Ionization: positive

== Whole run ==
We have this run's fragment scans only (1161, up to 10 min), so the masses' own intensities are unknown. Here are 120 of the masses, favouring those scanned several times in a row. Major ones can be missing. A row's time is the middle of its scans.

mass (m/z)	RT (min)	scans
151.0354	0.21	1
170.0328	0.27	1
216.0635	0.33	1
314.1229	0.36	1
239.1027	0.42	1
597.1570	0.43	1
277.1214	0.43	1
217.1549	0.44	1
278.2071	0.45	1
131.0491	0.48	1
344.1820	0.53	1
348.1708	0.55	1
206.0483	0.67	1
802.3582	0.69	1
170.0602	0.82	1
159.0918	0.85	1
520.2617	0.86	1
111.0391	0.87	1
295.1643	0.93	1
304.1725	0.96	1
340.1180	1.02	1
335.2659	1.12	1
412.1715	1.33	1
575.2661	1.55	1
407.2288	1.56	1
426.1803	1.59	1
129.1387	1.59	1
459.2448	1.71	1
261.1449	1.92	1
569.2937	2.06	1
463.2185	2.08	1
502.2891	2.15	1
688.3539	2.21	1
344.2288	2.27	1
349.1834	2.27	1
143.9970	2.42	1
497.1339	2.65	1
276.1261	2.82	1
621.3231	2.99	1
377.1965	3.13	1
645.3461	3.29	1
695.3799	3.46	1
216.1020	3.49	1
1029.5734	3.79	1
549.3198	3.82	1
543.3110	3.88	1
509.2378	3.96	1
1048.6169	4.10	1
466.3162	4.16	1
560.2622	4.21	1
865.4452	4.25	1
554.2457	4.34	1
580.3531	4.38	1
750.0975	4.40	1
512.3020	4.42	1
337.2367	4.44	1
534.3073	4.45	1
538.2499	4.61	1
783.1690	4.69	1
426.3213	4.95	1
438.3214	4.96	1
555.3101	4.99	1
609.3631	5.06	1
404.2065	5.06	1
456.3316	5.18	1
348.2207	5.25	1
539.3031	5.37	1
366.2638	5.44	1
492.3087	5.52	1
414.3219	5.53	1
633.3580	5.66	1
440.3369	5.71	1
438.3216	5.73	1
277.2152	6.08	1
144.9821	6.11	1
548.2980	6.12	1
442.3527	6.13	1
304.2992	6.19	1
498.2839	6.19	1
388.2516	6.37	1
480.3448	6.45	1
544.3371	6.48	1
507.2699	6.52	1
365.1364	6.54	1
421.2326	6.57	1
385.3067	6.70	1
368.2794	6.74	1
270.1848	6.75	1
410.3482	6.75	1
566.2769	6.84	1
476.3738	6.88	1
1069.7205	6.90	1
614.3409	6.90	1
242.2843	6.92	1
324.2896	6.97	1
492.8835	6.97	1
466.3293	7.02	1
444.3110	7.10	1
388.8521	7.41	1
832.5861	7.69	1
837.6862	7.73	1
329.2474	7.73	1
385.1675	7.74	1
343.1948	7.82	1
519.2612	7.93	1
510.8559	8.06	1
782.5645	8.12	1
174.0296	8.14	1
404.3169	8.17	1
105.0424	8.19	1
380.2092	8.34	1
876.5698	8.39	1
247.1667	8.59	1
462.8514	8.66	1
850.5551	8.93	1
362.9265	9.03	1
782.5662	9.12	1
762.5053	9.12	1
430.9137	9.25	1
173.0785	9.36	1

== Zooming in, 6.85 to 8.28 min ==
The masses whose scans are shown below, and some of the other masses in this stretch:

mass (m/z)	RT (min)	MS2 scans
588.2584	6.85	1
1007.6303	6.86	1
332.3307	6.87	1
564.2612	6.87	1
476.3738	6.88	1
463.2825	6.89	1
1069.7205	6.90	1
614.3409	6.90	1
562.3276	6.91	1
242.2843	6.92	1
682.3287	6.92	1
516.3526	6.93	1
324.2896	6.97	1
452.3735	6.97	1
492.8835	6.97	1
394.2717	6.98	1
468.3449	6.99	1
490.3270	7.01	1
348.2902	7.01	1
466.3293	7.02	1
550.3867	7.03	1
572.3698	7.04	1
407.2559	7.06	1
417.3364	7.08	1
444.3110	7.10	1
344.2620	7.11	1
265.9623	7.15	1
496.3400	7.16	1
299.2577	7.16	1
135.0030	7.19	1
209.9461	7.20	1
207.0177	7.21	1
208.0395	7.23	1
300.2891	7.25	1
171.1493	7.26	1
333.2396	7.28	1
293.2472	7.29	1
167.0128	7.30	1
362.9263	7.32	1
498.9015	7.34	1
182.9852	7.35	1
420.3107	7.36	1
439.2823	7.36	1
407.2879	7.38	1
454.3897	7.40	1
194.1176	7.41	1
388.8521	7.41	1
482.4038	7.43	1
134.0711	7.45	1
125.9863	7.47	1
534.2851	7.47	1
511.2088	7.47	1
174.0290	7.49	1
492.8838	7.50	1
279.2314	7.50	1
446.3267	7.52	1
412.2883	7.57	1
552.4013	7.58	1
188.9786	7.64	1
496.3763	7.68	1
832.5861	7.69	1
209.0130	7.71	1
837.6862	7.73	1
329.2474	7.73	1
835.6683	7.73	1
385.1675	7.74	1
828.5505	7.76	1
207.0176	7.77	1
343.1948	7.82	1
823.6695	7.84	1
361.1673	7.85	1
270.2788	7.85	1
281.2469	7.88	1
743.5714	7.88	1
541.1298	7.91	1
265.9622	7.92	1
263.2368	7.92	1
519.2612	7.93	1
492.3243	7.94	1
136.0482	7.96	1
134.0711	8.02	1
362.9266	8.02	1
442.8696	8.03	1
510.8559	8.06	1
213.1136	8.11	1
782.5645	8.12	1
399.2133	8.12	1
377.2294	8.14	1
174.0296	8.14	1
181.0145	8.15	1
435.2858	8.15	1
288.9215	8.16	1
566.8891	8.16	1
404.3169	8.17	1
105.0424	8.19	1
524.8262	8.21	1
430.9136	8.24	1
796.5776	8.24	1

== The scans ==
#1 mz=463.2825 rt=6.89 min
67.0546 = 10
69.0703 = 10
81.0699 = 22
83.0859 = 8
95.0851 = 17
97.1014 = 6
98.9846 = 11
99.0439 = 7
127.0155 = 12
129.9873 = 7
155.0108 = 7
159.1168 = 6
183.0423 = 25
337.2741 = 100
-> Ion C23H44O7P+, likely [M+H]+ of C23H43O7P; structure open.
Chance of each structure for C23H43O7P [M+H]+:
- CCCCCC=CCC=CCCCCCCCC(=O)OCC(O)COP(=O)(O)OCC: 50%
- CCCCCC=CCC=CCCCCCCCC(=O)OC(CO)COP(=O)(O)OCC (in silico): 3%
- not listed: 47%
Peaks:
- 67.0546: C5H7+
- 69.0703: C5H9+
- 81.0699: C6H9+
- 83.0859: C6H11+
- 95.0851: C7H11+
- 97.1014: C7H13+
- 98.9846: H4O4P+
- 99.0439: C5H7O2+
- 127.0155: C2H8O4P+
- 155.0108: C3H8O5P+
- 159.1168: C12H15+
- 183.0423: C5H12O5P+
- 337.2741: C21H37O3+

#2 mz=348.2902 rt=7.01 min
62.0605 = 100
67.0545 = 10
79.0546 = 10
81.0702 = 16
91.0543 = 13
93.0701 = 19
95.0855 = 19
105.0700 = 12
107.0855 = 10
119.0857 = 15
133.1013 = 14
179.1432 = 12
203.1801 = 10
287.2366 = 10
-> Lipid: NAE 20:4 (C22H37NO2, [M+H]+).
Peaks:
- 62.0605: C2H8NO+
- 67.0545: C5H7+
- 79.0546: C6H7+
- 81.0702: C6H9+
- 91.0543: C7H7+
- 93.0701: C7H9+
- 95.0855: C7H11+
- 105.0700: C8H9+
- 107.0855: C8H11+
- 119.0857: C9H11+
- 133.1013: C10H13+
- 179.1432: C12H19O+
- 203.1801: C15H23+
- 287.2366: C20H31O+

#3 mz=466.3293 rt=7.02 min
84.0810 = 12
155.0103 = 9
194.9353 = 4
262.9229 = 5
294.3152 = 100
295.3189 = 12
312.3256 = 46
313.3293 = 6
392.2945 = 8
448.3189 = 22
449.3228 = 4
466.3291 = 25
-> Ion C23H49NO6P+, likely [M+H]+ of C23H48NO6P; structure open.
Chance of each structure for C23H48NO6P [M+H]+:
- CCCCCCCCC=CCCCCCCCCNCCOP(=O)(O)OCC(O)CO (in silico): 9%
- not listed: 91%
Peaks:
- 84.0810: C5H10N+
- 155.0103: C3H8O5P+
- 294.3152: C20H40N+
- 312.3256: C20H42NO+
- 392.2945: C20H43NO4P+
- 448.3189: C23H47NO5P+
- 466.3291: precursor

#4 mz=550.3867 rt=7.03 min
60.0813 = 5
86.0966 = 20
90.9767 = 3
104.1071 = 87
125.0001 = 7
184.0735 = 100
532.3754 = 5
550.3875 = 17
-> [M+H]+ of LPC 20:1, C28H56NO7P (rule-based lipid annotation).
Peaks:
- 60.0813: C3H10N+
- 86.0966: C5H12N+
- 104.1071: C5H14NO+
- 125.0001: C2H6O4P+
- 184.0735: C5H15NO4P+
- 532.3754: C28H55NO6P+
- 550.3875: precursor

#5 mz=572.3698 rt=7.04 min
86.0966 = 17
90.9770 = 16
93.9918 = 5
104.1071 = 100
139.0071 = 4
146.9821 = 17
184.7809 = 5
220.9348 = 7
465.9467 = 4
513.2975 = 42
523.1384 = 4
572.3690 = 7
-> Appears at about the same time as scan 4, and together they fit one molecule, C28H56NO7P, as [M+H]+ there and [M+Na]+ here. That would make the ion C28H56NNaO7P+.
Peaks:
- 86.0966: C5H12N+
- 93.9918: C4NO2+
- 104.1071: C5H14NO+
- 146.9821: C2H5NaO4P+
- 513.2975: C25H47NaO7P+
- 572.3690: precursor

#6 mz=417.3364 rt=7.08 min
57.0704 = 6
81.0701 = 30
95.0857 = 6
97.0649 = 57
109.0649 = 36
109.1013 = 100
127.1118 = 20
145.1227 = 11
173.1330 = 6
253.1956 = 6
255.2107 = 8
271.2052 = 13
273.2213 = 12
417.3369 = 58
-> Ion C27H45O3+, likely [M+H]+ of C27H44O3; structure open.
Chance of each structure for C27H44O3 [M+H]+:
- 20,22-Dihydroxycholest-4-en-3-one, CC(C)CCC(O)C(C)(O)C1CCC2C3CCC4=CC(=O)CCC4(C)C3CCC21C: 31%
- CC(C(O)CCC(C)(C)O)C1CCC2C3CCC4=CC(=O)CCC4(C)C3CCC12C: 9%
- CC(C)CC(O)CC(C)(O)C1CCC2C3CCC4=CC(=O)CCC4(C)C3CCC21C: 8%
- stachsterol, CC(C)(O)CCCC(C)(O)C1CCC2C3CCC4=CC(=O)CCC4(C)C3CCC21C: 4%
- not listed: 48%
Peaks:
- 57.0704: C4H9+
- 81.0701: C6H9+
- 95.0857: C7H11+
- 97.0649: C6H9O+
- 109.0649: C7H9O+
- 109.1013: C8H13+
- 127.1118: C8H15O+
- 145.1227: C8H17O2+
- 173.1330: C13H17+
- 255.2107: C19H27+
- 271.2052: C19H27O+
- 273.2213: C19H29O+
- 417.3369: precursor

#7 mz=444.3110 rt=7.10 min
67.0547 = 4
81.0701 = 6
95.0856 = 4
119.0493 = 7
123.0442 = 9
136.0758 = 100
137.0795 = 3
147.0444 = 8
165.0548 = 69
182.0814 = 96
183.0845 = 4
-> Lipid FA 18:2 amide of tyrosine (C27H41NO4, [M+H]+), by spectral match.
Peaks:
- 81.0701: C6H9+
- 95.0856: C7H11+
- 119.0493: C8H7O+
- 123.0442: C7H7O2+
- 136.0758: C8H10NO+
- 147.0444: C9H7O2+
- 165.0548: C9H9O3+
- 182.0814: C9H12NO3+

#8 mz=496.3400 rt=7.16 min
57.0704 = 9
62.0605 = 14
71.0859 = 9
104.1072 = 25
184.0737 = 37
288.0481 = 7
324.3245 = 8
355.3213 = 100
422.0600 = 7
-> The ion is C24H51NO7P+.
Peaks:
- 57.0704: C4H9+
- 62.0605: C2H8NO+
- 71.0859: C5H11+
- 104.1072: C5H14NO+
- 184.0737: C5H15NO4P+
- 355.3213: C22H43O3+

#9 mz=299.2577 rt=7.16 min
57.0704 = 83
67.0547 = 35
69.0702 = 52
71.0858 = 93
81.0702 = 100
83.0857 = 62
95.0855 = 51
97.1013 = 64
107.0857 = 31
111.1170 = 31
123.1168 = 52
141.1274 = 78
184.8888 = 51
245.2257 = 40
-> The ion is C18H35O3+.
Peaks:
- 57.0704: C4H9+
- 67.0547: C5H7+
- 69.0702: C5H9+
- 71.0858: C5H11+
- 81.0702: C6H9+
- 83.0857: C6H11+
- 95.0855: C7H11+
- 97.1013: C7H13+
- 107.0857: C8H11+
- 111.1170: C8H15+
- 123.1168: C9H15+
- 141.1274: C9H17O+
- 245.2257: C18H29+

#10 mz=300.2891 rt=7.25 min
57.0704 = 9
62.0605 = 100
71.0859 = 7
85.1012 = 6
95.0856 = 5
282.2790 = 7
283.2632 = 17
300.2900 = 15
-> Level 2: Palmitoylethanolamide | C18H37NO2 | [M+H]+ | CCCCCCCCCCCCCCCC(=O)NCCO Shorthand NAE 16:0. Chain, branch and double-bond positions are not determined.
Peaks:
- 57.0704: C4H9+
- 62.0605: C2H8NO+
- 71.0859: C5H11+
- 85.1012: C6H13+
- 95.0856: C7H11+
- 282.2790: C18H36NO+
- 283.2632: C18H35O2+
- 300.2900: precursor

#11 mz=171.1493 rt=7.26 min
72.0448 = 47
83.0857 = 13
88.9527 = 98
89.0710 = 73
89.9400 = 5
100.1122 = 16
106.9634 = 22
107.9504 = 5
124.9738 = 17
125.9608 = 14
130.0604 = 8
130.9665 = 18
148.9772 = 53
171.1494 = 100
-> Ion C9H19N2O+, likely [M+H]+ of C9H18N2O; structure open.

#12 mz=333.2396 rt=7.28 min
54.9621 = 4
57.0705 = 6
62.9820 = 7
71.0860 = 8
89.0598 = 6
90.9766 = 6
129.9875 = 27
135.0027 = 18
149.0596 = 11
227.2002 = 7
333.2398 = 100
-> Small ions: 89.0598 C4H9O2+, 71.0860 C5H11+, 57.0705 C4H9+. Commonly read as 89.0598 (polyethylene glycol unit), though other structures fit.

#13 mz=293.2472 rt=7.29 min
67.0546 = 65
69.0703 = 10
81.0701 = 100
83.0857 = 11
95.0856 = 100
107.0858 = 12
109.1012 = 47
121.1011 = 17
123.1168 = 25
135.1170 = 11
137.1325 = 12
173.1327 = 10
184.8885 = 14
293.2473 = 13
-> A weak lead: FA 18:3 methyl ester, C19H32O2, [M+H]+.
Peaks:
- 67.0546: C5H7+
- 69.0703: C5H9+
- 81.0701: C6H9+
- 83.0857: C6H11+
- 95.0856: C7H11+
- 107.0858: C8H11+
- 109.1012: C8H13+
- 121.1011: C9H13+
- 123.1168: C9H15+
- 135.1170: C10H15+
- 137.1325: C10H17+
- 293.2473: precursor

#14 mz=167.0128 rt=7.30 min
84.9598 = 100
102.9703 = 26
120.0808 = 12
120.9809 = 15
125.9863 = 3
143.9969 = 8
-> Reads as calcium adduct ion (CaC5H7N2O2+).

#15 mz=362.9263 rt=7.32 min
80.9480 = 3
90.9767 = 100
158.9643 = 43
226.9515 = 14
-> Reads as salt cluster ion.

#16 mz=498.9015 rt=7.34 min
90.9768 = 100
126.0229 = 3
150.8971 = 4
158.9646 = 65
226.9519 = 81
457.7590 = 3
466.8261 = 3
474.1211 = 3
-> Reads as salt cluster ion.

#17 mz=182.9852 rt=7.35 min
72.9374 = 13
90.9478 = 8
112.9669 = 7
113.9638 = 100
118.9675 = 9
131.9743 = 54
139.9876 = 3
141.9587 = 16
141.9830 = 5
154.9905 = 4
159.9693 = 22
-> Reads as inorganic or metal-containing ion.

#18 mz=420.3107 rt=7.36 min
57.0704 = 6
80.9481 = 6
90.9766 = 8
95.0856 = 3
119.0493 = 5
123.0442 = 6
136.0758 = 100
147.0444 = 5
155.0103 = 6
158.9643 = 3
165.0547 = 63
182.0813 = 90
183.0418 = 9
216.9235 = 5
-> Level 2: Tyr-C16:0 | C25H41NO4 | [M+H]+ | CCCCCCCCCCCCCCCC(=O)NC(Cc1ccc(O)cc1)C(=O)O The spectrum does not place double bonds or branches.
Peaks:
- 57.0704: C4H9+
- 95.0856: C7H11+
- 119.0493: C8H7O+
- 123.0442: C7H7O2+
- 136.0758: C8H10NO+
- 147.0444: C9H7O2+
- 165.0547: C9H9O3+
- 182.0813: C9H12NO3+

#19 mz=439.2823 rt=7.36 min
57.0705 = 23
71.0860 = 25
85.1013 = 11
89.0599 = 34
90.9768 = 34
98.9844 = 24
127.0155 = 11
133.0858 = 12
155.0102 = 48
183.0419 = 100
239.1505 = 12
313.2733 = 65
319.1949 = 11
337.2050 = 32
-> Tentatively CCCCCCCCCCCCCCCC(=O)OCC(O)COP(=O)(O)OCC or a related isomer (C21H43O7P, [M+H]+).
Peaks:
- 57.0705: C4H9+
- 71.0860: C5H11+
- 85.1013: C6H13+
- 89.0599: C4H9O2+
- 98.9844: H4O4P+
- 127.0155: C2H8O4P+
- 133.0858: C6H13O3+
- 155.0102: C3H8O5P+
- 183.0419: C5H12O5P+
- 313.2733: C19H37O3+

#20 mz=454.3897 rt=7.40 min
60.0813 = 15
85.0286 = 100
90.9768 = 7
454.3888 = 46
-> The ion is C27H52NO4+.
Peaks:
- 60.0813: C3H10N+
- 85.0286: C4H5O2+
- 454.3888: precursor

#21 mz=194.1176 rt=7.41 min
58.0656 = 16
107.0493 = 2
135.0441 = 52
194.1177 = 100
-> [M]+ of C11H16NO2; best candidate, uncertain: (4-carboxyphenyl)methyl-trimethylazanium, C[N+](C)(C)Cc1ccc(C(=O)O)cc1.
Chance of each structure for C11H16NO2 [M]+:
- (4-carboxyphenyl)methyl-trimethylazanium, C[N+](C)(C)Cc1ccc(C(=O)O)cc1: 58%
- (3-carboxyphenyl)methyl-trimethylazanium, C[N+](C)(C)Cc1cccc(C(=O)O)c1: 6%
- not listed: 36%
Peaks:
- 58.0656: C3H8N+
- 107.0493: C7H7O+
- 135.0441: C8H7O2+
- 194.1177: precursor

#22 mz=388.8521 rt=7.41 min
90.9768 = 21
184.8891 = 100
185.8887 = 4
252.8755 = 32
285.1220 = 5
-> Reads as inorganic or metal-containing ion.

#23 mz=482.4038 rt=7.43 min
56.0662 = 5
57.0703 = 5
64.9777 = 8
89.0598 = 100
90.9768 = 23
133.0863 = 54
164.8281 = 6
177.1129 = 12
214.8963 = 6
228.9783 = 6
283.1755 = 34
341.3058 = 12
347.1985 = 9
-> Ion C25H56NO7+, likely [M+NH4]+ of C25H52O7; structure open.
Chance of each structure for C25H52O7 [M+NH4]+:
- CCCCCCCCCCCCCOCCOCCOCCOCCOCCOCCO: 23%
- CCCCCCCCCCCC(C)OCCOCCOCCOCCOCCOCCO (in silico): 9%
- not listed: 68%
Peaks:
- 57.0703: C4H9+
- 283.1755: C12H27O7+

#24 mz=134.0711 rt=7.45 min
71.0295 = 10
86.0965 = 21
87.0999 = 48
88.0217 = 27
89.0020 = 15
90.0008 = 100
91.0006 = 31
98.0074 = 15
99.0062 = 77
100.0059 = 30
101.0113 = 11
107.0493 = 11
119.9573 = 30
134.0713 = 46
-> Tentative composition C7H8N3+. A better scan would help confirm this. Much of the strong signal is not assigned to this ion.

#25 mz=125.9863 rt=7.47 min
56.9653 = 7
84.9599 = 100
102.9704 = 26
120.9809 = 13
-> Reads as calcium adduct ion (CaC3H4NO2+).

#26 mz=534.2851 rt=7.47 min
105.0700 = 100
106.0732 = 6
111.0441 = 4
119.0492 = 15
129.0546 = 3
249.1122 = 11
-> Candidate ion formulas, none certain: C32H40NO6+, score 0.76. Assuming C32H40NO6+: assigned ions: 249.1122 C14H17O4+, 119.0492 C8H7O+, 105.0700 C8H9+.

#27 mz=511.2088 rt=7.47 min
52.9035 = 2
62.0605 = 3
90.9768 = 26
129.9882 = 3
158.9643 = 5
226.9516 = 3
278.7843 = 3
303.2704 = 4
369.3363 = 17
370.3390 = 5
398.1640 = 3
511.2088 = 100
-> Tentative composition C30H32NaO6+. A better scan would help confirm this.

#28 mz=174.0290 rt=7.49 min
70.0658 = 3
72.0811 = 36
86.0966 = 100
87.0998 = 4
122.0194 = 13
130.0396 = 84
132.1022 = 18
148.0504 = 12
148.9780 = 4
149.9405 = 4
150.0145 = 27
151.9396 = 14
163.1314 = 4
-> Precursor loses CO2 to 130.0396. Small ions: 130.0396 C7H4N3+.

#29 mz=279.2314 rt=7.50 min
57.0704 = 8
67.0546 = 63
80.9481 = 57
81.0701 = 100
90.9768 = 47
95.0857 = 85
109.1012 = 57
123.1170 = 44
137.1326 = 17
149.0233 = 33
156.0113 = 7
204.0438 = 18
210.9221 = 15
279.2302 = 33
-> The ion is C18H31O2+.
Peaks:
- 57.0704: C4H9+
- 67.0546: C5H7+
- 81.0701: C6H9+
- 95.0857: C7H11+
- 109.1012: C8H13+
- 123.1170: C9H15+
- 137.1326: C10H17+
- 279.2302: precursor

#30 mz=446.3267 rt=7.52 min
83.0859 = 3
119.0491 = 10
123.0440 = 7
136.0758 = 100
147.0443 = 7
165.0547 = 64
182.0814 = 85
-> The ion is C27H44NO4+.
Peaks:
- 119.0491: C8H7O+
- 123.0440: C7H7O2+
- 136.0758: C8H10NO+
- 147.0443: C9H7O2+
- 165.0547: C9H9O3+
- 182.0814: C9H12NO3+

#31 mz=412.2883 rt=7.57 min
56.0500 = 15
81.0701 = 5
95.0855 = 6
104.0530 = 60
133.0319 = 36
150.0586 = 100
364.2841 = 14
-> Ion C23H42NO3S+, likely [M+H]+ of C23H41NO3S; structure open. Likely class: Carboxylic acids and derivatives.
Peaks:
- 56.0500: C3H6N+
- 81.0701: C6H9+
- 95.0855: C7H11+
- 104.0530: C4H10NS+
- 133.0319: C5H9O2S+
- 150.0586: C5H12NO2S+
- 364.2841: C22H38NO3+

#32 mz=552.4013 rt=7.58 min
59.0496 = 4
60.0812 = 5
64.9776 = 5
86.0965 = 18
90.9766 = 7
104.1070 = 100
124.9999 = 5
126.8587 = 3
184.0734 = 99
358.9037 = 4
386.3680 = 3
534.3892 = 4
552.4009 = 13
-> Level 3: LPC 20:0 | C28H58NO7P | [M+H]+. Branching and the place of the chain on the backbone are not determined.
Peaks:
- 60.0812: C3H10N+
- 86.0965: C5H12N+
- 104.1070: C5H14NO+
- 124.9999: C2H6O4P+
- 184.0734: C5H15NO4P+
- 552.4009: precursor

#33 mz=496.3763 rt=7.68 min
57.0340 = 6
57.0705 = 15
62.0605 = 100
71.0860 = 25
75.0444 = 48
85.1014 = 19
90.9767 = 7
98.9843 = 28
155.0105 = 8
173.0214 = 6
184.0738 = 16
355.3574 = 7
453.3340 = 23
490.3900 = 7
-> The ion is C25H55NO6P+. Likely class: Glycerophospholipids.
Peaks:
- 57.0340: C3H5O+
- 57.0705: C4H9+
- 62.0605: C2H8NO+
- 71.0860: C5H11+
- 75.0444: C3H7O2+
- 85.1014: C6H13+
- 98.9843: H4O4P+
- 155.0105: C3H8O5P+
- 173.0214: C3H10O6P+
- 184.0738: C5H15NO4P+
- 355.3574: C23H47O2+
- 453.3340: C23H50O6P+

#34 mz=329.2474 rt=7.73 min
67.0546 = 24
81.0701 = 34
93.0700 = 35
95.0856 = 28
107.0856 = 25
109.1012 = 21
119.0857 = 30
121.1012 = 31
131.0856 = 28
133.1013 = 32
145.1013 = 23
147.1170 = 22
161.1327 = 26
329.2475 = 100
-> The ion is C22H33O2+. Likely class: Fatty Acyls.
Peaks:
- 67.0546: C5H7+
- 81.0701: C6H9+
- 93.0700: C7H9+
- 95.0856: C7H11+
- 107.0856: C8H11+
- 109.1012: C8H13+
- 119.0857: C9H11+
- 121.1012: C9H13+
- 131.0856: C10H11+
- 133.1013: C10H13+
- 145.1013: C11H13+
- 147.1170: C11H15+
- 161.1327: C12H17+
- 329.2475: precursor

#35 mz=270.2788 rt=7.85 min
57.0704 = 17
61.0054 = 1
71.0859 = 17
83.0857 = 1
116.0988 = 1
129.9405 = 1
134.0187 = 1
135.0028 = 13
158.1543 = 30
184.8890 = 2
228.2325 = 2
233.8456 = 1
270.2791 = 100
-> Ion C17H36NO+, likely [M+H]+ of C17H35NO; structure open.
Chance of each structure for C17H35NO [M+H]+:
- N-octylnonanamide, CCCCCCCCNC(=O)CCCCCCCC: 14%
- N,N-bis(2-ethylhexyl)formamide, CCCCC(CC)CN(C=O)CC(CC)CCCC: 12%
- N,N-dioctylformamide, CCCCCCCCN(C=O)CCCCCCCC: 4%
- 7-methyl-N-octyloctanamide, CCCCCCCCNC(=O)CCCCCC(C)C: 4%
- not listed: 66%
Peaks:
- 57.0704: C4H9+
- 71.0859: C5H11+
- 83.0857: C6H11+
- 158.1543: C9H20NO+
- 228.2325: C14H30NO+
- 270.2791: precursor

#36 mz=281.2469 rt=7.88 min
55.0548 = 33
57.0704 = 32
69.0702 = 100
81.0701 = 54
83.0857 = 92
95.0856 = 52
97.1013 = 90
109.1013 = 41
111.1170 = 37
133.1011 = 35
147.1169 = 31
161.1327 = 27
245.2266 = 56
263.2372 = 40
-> The ion is C18H33O2+. Likely class: Fatty Acyls.
Peaks:
- 55.0548: C4H7+
- 57.0704: C4H9+
- 69.0702: C5H9+
- 81.0701: C6H9+
- 83.0857: C6H11+
- 95.0856: C7H11+
- 97.1013: C7H13+
- 109.1013: C8H13+
- 111.1170: C8H15+
- 133.1011: C10H13+
- 147.1169: C11H15+
- 245.2266: C18H29+
- 263.2372: C18H31O+

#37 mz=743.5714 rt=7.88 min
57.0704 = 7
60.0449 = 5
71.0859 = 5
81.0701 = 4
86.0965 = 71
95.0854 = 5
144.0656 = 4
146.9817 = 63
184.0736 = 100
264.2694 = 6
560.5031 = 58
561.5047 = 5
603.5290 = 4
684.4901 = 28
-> The ion is C39H81N2NaO7P+.
Peaks:
- 57.0704: C4H9+
- 60.0449: C2H6NO+
- 71.0859: C5H11+
- 86.0965: C5H12N+
- 95.0854: C7H11+
- 144.0656: C6H10NO3+
- 146.9817: C2H5NaO4P+
- 264.2694: C18H34N+

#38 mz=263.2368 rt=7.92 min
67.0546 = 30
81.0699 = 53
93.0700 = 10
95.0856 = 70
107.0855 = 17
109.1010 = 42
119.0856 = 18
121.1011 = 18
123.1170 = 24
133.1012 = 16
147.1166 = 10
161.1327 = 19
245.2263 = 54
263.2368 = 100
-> The ion is C18H31O+.
Peaks:
- 67.0546: C5H7+
- 81.0699: C6H9+
- 93.0700: C7H9+
- 95.0856: C7H11+
- 107.0855: C8H11+
- 109.1010: C8H13+
- 119.0856: C9H11+
- 121.1011: C9H13+
- 123.1170: C9H15+
- 133.1012: C10H13+
- 147.1166: C11H15+
- 161.1327: C12H17+
- 245.2263: C18H29+
- 263.2368: precursor

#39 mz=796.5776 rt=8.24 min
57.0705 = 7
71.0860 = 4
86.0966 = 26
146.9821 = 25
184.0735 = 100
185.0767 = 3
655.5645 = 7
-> Small ions: 86.0966 C5H12N+, 57.0705 C4H9+.

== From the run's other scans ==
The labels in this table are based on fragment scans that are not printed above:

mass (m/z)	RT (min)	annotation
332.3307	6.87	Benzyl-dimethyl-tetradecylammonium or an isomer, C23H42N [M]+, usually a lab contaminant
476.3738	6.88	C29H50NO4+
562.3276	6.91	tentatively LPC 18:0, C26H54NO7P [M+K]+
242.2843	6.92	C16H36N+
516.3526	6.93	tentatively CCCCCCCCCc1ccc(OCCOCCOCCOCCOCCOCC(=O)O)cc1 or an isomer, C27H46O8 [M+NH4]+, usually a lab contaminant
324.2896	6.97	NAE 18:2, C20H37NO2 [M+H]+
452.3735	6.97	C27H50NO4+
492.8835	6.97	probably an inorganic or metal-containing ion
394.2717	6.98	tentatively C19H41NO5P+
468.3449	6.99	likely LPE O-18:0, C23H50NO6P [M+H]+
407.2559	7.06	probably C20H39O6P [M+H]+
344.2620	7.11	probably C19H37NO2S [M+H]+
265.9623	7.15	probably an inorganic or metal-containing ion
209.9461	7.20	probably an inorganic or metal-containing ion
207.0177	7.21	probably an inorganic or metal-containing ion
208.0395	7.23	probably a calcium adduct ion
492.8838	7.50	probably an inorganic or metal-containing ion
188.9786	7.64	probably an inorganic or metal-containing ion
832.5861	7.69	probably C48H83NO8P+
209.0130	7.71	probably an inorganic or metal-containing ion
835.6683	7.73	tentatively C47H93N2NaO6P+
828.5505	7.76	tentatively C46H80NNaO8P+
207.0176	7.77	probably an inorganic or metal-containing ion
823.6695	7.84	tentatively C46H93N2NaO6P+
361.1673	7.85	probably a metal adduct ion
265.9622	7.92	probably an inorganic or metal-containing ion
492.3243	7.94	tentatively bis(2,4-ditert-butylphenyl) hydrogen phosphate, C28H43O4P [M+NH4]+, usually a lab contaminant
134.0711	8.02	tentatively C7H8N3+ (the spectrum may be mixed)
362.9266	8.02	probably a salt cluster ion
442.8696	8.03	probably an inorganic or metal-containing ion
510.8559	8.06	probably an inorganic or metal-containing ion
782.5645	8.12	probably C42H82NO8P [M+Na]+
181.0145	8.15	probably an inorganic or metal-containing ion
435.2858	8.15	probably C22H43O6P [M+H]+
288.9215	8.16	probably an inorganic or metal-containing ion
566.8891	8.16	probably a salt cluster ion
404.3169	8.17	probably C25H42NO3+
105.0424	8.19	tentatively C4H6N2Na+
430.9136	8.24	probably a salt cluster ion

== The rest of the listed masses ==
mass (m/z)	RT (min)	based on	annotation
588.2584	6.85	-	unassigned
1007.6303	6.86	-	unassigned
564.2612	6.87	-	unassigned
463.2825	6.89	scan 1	probably C23H43O7P [M+H]+
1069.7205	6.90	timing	probably [2M+Na]+ of the molecule that gives 562.3276 (tentatively LPC 18:0)
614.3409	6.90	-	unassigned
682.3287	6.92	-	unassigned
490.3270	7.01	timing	probably [M+Na]+ of the molecule that gives 468.3449 (likely LPE O-18:0)
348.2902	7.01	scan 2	NAE 20:4, C22H37NO2 [M+H]+
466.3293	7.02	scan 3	probably C23H48NO6P [M+H]+
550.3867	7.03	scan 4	LPC 20:1, C28H56NO7P [M+H]+
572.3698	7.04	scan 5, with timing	probably [M+Na]+ of the molecule that gives 550.3867 (LPC 20:1)
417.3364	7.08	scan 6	probably C27H44O3 [M+H]+
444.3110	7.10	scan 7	putatively FA 18:2 amide of tyrosine, C27H41NO4 [M+H]+
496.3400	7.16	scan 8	C24H51NO7P+
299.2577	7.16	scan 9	C18H35O3+
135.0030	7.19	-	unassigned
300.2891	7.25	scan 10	putatively Palmitoylethanolamide or an isomer, C18H37NO2 [M+H]+
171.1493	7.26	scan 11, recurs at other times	probably C9H18N2O [M+H]+ (perhaps background, or a peak's tail)
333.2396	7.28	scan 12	unassigned
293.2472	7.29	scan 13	tentatively FA 18:3 methyl ester, C19H32O2 [M+H]+
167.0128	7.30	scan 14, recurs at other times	probably a calcium adduct ion (perhaps background, or a peak's tail)
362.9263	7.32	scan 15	probably a salt cluster ion
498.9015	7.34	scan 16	probably a salt cluster ion
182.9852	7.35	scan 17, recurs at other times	probably an inorganic or metal-containing ion (perhaps background, or a peak's tail)
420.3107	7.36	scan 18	putatively Tyr-C16:0 or an isomer, C25H41NO4 [M+H]+
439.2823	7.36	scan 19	tentatively CCCCCCCCCCCCCCCC(=O)OCC(O)COP(=O)(O)OCC or an isomer, C21H43O7P [M+H]+
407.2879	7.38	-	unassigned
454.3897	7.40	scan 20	C27H52NO4+
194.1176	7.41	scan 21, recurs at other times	tentatively (4-carboxyphenyl)methyl-trimethylazanium, C11H16NO2 [M]+, usually a lab contaminant (perhaps background, or a peak's tail)
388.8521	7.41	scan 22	probably an inorganic or metal-containing ion
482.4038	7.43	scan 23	probably C25H52O7 [M+NH4]+
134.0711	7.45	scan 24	tentatively C7H8N3+ (the spectrum may be mixed)
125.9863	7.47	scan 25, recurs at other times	probably a calcium adduct ion (perhaps background, or a peak's tail)
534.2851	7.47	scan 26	unassigned
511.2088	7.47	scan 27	tentatively C30H32NaO6+
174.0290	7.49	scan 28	unassigned
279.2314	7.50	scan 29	C18H31O2+
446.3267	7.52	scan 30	C27H44NO4+
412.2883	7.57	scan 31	probably C23H41NO3S [M+H]+
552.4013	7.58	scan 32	LPC 20:0, C28H58NO7P [M+H]+
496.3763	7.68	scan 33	C25H55NO6P+
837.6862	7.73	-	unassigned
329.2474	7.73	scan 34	C22H33O2+
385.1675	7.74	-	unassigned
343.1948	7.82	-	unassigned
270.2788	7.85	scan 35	probably C17H35NO [M+H]+
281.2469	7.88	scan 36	C18H33O2+
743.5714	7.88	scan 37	C39H81N2NaO7P+
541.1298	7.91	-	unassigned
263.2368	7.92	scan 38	C18H31O+
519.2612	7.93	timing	probably [M+2Na-H]+ of the molecule that gives 492.3243 (C28H43O4P), usually a lab contaminant
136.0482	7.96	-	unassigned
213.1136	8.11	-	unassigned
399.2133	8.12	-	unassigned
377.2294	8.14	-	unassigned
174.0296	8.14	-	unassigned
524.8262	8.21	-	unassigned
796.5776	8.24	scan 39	unassigned

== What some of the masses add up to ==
- At 6.91 min, 2 masses probably come from one molecule, tentatively LPC 18:0 (C26H54NO7P): 562.3276 [M+K]+ and 1069.7205 [2M+Na]+.
- At 6.99 min, 2 masses probably come from one molecule, likely LPE O-18:0 (C23H50NO6P): 468.3449 [M+H]+ and 490.3270 [M+Na]+.
- At 7.03 min, 2 masses probably come from one molecule, LPC 20:1 (C28H56NO7P): 550.3867 [M+H]+ and 572.3698 [M+Na]+.
- At 7.94 min, 2 masses probably come from one molecule, tentatively bis(2,4-ditert-butylphenyl) hydrogen phosphate (C28H43O4P), usually a lab contaminant: 492.3243 [M+NH4]+ and 519.2612 [M+2Na-H]+.